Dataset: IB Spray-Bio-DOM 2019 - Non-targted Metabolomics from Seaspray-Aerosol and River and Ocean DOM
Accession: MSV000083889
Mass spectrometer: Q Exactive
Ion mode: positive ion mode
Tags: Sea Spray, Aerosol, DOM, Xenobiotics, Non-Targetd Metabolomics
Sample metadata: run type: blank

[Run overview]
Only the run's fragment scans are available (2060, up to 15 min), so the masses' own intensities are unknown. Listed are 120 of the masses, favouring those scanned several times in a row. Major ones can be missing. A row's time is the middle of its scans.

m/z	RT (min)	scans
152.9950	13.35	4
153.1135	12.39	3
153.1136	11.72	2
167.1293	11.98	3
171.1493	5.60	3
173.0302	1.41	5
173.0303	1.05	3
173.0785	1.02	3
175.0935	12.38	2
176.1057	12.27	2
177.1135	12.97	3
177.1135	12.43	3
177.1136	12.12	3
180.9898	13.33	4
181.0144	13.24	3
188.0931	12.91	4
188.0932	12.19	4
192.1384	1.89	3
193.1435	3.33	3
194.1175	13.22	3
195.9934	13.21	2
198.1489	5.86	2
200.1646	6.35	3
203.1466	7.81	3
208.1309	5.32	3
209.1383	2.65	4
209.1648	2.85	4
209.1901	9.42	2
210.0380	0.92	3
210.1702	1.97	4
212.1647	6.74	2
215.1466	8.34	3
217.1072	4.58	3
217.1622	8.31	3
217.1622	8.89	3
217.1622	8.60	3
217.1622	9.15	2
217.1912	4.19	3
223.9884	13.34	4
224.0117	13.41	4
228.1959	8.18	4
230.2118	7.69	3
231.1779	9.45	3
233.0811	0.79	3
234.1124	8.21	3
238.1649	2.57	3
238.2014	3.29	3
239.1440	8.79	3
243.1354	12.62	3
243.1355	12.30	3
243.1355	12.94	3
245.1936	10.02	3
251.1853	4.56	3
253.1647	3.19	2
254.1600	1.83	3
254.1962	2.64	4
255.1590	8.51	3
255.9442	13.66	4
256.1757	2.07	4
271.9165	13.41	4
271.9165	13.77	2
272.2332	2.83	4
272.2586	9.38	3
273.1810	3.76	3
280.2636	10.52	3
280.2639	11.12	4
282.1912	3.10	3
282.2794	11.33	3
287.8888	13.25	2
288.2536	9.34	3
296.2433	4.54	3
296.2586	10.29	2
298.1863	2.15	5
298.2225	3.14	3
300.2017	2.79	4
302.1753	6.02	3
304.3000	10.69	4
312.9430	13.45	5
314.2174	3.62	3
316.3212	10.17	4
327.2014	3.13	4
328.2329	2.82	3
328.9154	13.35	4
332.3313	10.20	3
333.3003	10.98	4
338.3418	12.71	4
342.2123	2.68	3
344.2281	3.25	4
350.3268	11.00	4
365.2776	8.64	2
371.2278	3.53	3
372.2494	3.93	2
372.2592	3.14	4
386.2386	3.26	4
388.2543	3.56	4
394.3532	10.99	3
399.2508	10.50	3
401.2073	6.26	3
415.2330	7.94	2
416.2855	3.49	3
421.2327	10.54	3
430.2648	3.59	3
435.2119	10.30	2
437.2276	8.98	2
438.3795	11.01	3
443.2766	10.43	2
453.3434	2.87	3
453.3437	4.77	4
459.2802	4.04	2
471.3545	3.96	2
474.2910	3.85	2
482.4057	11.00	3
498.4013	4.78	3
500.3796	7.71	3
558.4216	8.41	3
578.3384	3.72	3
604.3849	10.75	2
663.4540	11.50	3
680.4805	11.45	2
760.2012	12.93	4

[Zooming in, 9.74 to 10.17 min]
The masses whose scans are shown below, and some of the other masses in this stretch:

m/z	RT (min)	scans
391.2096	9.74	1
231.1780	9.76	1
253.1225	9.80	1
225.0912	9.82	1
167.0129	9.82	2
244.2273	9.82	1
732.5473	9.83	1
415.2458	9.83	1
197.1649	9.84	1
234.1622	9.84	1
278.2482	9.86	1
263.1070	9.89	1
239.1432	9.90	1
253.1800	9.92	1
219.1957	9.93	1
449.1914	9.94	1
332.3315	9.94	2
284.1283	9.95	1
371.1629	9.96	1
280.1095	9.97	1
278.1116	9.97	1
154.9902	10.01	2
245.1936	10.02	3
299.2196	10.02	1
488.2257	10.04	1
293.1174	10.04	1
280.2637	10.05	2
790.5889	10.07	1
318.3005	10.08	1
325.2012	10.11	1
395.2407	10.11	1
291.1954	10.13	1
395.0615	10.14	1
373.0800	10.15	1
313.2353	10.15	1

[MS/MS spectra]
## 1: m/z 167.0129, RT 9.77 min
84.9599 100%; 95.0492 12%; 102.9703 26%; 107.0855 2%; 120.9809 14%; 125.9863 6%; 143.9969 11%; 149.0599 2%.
Likely inorganic or metal-containing ion.

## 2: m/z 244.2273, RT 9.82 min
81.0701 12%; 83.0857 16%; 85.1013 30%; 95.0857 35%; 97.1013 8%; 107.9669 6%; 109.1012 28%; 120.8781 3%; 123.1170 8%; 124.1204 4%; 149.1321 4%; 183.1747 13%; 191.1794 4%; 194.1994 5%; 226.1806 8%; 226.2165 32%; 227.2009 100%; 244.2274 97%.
Mass differences fit NH3 to 227.2009, H2O to 226.2165. Tentatively N-lauroylethanolamine, CCCCCCCCCCCC(=O)NCCO or a related isomer (C14H29NO2, [M+H]+). Likely class: Organonitrogen compounds.

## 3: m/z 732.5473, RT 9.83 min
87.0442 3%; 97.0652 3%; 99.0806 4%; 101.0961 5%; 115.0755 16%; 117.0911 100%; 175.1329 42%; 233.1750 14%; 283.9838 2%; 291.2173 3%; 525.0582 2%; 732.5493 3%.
[M+NH4]+ of C36H74O13, probably PPG (12), CC(O)COC(C)COC(C)COC(C)COC(C)COC(C)COC(C)COC(C)COC(C)COC(C)COC(C)COC(C)CO. Likely class: Organooxygen compounds.
Possible structures for C36H74O13 [M+NH4]+ (probability): PPG (12), CC(O)COC(C)COC(C)COC(C)COC(C)COC(C)COC(C)COC(C)COC(C)COC(C)COC(C)COC(C)CO: 89%; something else: 11%

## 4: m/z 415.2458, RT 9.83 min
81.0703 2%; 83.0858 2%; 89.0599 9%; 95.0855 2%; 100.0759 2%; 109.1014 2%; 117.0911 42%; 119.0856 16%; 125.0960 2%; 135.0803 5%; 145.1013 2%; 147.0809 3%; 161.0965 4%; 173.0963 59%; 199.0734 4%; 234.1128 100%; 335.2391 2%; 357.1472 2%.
Ion C23H36NaO5+, likely [M+Na]+ of C23H36O5; structure open. This ion alone may not settle the call.

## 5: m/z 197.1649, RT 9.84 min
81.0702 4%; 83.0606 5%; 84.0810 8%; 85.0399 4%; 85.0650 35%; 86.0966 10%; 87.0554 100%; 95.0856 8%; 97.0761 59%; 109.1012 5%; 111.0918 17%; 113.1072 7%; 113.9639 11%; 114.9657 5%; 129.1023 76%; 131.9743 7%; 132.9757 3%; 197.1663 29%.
Mass differences fit C5H8 to 129.1023. Best ion formula, uncertain: C11H21N2O+.

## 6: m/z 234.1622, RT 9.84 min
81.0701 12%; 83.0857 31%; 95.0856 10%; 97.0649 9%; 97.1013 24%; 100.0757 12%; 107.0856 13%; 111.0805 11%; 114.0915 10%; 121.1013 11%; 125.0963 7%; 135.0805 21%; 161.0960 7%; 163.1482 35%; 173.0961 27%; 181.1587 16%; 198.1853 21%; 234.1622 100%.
Mass differences fit HCl to 198.1853. Small ions: 163.1482 C12H19+, 100.0757 C5H10NO+, 97.1013 C7H13+, 83.0857 C6H11+, 81.0701 C6H9+.

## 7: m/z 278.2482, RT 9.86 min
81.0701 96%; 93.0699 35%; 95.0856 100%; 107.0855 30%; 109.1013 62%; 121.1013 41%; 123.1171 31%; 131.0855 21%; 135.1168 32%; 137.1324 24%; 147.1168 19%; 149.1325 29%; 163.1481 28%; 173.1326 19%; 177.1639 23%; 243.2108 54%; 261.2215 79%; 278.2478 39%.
Composition C18H32NO+; not identified further.

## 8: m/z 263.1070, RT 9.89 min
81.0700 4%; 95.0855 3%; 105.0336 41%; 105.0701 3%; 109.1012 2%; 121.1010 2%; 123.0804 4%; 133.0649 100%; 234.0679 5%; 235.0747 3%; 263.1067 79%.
Best ion formula, uncertain: C18H15O2+.

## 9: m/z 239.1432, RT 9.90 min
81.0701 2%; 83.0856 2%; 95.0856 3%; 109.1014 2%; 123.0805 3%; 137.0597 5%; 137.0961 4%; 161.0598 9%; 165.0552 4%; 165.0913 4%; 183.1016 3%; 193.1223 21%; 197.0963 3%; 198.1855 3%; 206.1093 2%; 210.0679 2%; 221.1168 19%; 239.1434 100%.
Mass differences fit C3H6 to 197.0963. Best ion formula, uncertain: C17H19O+. Possibly formed in the source.

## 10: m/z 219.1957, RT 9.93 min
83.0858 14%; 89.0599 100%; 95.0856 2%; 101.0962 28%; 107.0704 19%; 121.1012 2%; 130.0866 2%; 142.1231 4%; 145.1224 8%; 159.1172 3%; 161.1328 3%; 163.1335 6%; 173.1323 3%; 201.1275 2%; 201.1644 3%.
Tentatively 1-[2-(2-butoxyethoxy)ethoxy]butane, CCCCOCCOCCOCCCC or a related isomer (C12H26O3, [M+H]+).

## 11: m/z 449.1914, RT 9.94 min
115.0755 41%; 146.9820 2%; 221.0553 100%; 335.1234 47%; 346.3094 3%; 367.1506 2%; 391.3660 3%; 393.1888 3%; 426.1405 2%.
Best ion formula, uncertain: C18H35NaO9P+.
Possible structures for C18H35O9P [M+Na]+ (probability): CCCCOCCOP(=O)(OCCOC(=O)CCC)OCCOC(=O)CCC (in silico): 13%; CCCCOCCOP(=O)(OCCOC(=O)C(C)C)OCCOC(=O)C(C)C (in silico): 6%; something else: 81%

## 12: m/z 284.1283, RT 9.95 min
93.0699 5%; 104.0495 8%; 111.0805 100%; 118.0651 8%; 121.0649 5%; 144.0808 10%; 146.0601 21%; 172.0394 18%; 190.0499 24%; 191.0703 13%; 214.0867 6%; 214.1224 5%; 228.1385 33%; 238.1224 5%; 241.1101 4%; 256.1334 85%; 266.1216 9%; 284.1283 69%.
Composition C17H18NO3+; not identified further.

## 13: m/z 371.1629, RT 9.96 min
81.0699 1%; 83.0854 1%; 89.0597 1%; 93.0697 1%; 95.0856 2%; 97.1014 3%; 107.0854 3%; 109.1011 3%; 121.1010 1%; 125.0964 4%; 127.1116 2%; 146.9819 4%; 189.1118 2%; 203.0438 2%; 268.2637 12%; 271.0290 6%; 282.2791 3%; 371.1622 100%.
Small ions: 127.1116 C8H15O+, 125.0964 C8H13O+, 109.1011 C8H13+, 107.0854 C8H11+, 97.1014 C7H13+.

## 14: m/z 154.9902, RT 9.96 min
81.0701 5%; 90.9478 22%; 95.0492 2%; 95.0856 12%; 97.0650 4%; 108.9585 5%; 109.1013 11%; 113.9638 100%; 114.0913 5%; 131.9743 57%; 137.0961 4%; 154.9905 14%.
Reads as iron adduct ion (FeC4H7N2O+).

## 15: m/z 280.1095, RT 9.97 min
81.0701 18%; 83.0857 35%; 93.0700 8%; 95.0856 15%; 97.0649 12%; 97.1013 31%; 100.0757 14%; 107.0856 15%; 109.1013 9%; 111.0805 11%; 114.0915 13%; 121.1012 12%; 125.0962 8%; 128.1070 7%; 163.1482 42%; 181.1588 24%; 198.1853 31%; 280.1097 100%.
Small ions: 163.1482 C12H19+, 107.0856 C8H11+, 97.1013 C7H13+, 83.0857 C6H11+, 81.0701 C6H9+.

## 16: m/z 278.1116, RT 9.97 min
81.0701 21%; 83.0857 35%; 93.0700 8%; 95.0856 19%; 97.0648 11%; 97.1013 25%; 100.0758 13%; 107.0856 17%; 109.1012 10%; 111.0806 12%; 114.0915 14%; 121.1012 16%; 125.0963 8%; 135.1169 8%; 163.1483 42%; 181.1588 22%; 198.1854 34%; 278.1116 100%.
Ion C12H25BrNO+, likely [M+H]+ of C12H24BrNO; structure open.
Possible structures for C12H24BrNO [M+H]+ (probability): 12-bromododecanamide, NC(=O)CCCCCCCCCCCBr: 37%; something else: 63%

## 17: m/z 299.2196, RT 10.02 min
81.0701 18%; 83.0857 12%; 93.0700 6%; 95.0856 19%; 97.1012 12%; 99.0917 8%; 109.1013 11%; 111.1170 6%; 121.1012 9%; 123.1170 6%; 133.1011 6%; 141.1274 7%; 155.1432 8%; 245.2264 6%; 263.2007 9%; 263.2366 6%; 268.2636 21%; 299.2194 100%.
Composition C15H32NaO4+; not identified further. This ion alone may not settle the call.

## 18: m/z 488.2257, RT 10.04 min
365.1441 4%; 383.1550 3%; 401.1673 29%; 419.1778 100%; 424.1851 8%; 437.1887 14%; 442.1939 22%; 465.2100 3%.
Ranked ion formulas (unconfirmed): C19H39NO11P+, score 0.13.

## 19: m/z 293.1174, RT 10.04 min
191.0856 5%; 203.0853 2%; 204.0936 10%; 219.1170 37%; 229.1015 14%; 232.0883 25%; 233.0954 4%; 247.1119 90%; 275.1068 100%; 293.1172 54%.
Ion C19H17O3+, likely [M+H]+ of C19H16O3; structure open.

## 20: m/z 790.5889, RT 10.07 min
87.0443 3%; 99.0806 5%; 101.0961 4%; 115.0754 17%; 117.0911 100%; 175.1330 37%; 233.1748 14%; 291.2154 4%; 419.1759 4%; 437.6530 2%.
[M+NH4]+ of C39H80O14, probably CC(O)COC(C)COC(C)COC(C)COC(C)COC(C)COC(C)COC(C)COC(C)COC(C)COC(C)COC(C)COC(C)CO. Likely class: Organooxygen compounds.
Possible structures for C39H80O14 [M+NH4]+ (probability): CC(O)COC(C)COC(C)COC(C)COC(C)COC(C)COC(C)COC(C)COC(C)COC(C)COC(C)COC(C)COC(C)CO: 76%; something else: 24%

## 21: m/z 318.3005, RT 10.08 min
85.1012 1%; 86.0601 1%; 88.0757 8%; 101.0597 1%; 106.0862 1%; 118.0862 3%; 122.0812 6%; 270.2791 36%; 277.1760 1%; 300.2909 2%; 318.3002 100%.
Composition C18H40NO3+; not identified further.
Possible structures for C18H39NO3 [M+H]+ (probability): N,N-bis(2-hydroxyethyl)tetradecan-1-amine oxide, CCCCCCCCCCCCCC[N+]([O-])(CCO)CCO: 27%; something else: 73%

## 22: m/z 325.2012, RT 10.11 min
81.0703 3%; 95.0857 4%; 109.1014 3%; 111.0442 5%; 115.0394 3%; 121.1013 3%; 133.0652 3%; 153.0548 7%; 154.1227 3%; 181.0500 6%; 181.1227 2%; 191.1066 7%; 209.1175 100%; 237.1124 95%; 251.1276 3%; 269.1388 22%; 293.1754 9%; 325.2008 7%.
Mass differences fit C4H8 to 269.1388. Ion C18H29O5+, likely [M+H]+ of C18H28O5; structure open.

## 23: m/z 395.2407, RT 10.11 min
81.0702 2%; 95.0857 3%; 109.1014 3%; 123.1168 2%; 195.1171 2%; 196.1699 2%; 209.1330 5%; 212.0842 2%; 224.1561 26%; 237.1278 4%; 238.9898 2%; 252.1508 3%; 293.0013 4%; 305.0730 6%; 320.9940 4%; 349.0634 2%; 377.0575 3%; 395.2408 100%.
Best ion formula, uncertain: C20H36NaO6+. This ion alone may not settle the call.

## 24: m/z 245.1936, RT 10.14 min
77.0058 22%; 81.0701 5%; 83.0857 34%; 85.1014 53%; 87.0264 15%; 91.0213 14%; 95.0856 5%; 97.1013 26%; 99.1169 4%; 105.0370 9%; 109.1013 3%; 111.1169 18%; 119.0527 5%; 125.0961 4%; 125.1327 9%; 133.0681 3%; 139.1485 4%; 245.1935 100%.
Ion C14H29OS+, likely [M+H]+ of C14H28OS; structure open.

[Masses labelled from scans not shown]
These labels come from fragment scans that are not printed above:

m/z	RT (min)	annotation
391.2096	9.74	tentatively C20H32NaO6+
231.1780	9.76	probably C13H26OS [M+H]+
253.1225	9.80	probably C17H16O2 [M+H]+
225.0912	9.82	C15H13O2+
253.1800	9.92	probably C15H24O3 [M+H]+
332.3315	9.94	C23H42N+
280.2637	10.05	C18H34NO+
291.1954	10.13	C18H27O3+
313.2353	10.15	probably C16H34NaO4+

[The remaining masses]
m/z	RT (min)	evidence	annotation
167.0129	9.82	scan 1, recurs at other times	probably an inorganic or metal-containing ion (perhaps background, or a peak's tail)
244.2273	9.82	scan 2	tentatively N-lauroylethanolamine or an isomer, C14H29NO2 [M+H]+
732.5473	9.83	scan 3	likely PPG (12), C36H74O13 [M+NH4]+, usually a lab contaminant
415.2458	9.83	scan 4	probably C23H36O5 [M+Na]+
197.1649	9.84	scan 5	tentatively C11H21N2O+
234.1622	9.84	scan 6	not assigned
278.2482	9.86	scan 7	C18H32NO+
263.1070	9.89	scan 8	tentatively C18H15O2+
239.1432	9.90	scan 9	tentatively C17H19O+
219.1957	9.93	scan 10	tentatively 1-[2-(2-butoxyethoxy)ethoxy]butane or an isomer, C12H26O3 [M+H]+, usually a lab contaminant
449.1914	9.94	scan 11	tentatively C18H35NaO9P+
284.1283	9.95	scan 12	C17H18NO3+
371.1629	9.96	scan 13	not assigned
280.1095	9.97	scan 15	not assigned
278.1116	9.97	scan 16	probably C12H24BrNO [M+H]+
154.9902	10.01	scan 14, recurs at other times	probably an iron adduct ion (perhaps background, or a peak's tail)
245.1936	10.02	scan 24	probably C14H28OS [M+H]+
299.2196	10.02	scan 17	probably C15H32NaO4+
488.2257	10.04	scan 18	not assigned
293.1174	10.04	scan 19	probably C19H16O3 [M+H]+
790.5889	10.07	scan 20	likely CC(O)COC(C)COC(C)COC(C)COC(C)COC(C)COC(C)COC(C)COC(C)COC(C)COC(C)COC(C)COC(C)CO, C39H80O14 [M+NH4]+, usually a lab contaminant
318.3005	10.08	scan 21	C18H40NO3+
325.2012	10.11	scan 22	probably C18H28O5 [M+H]+
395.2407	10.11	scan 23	tentatively C20H36NaO6+
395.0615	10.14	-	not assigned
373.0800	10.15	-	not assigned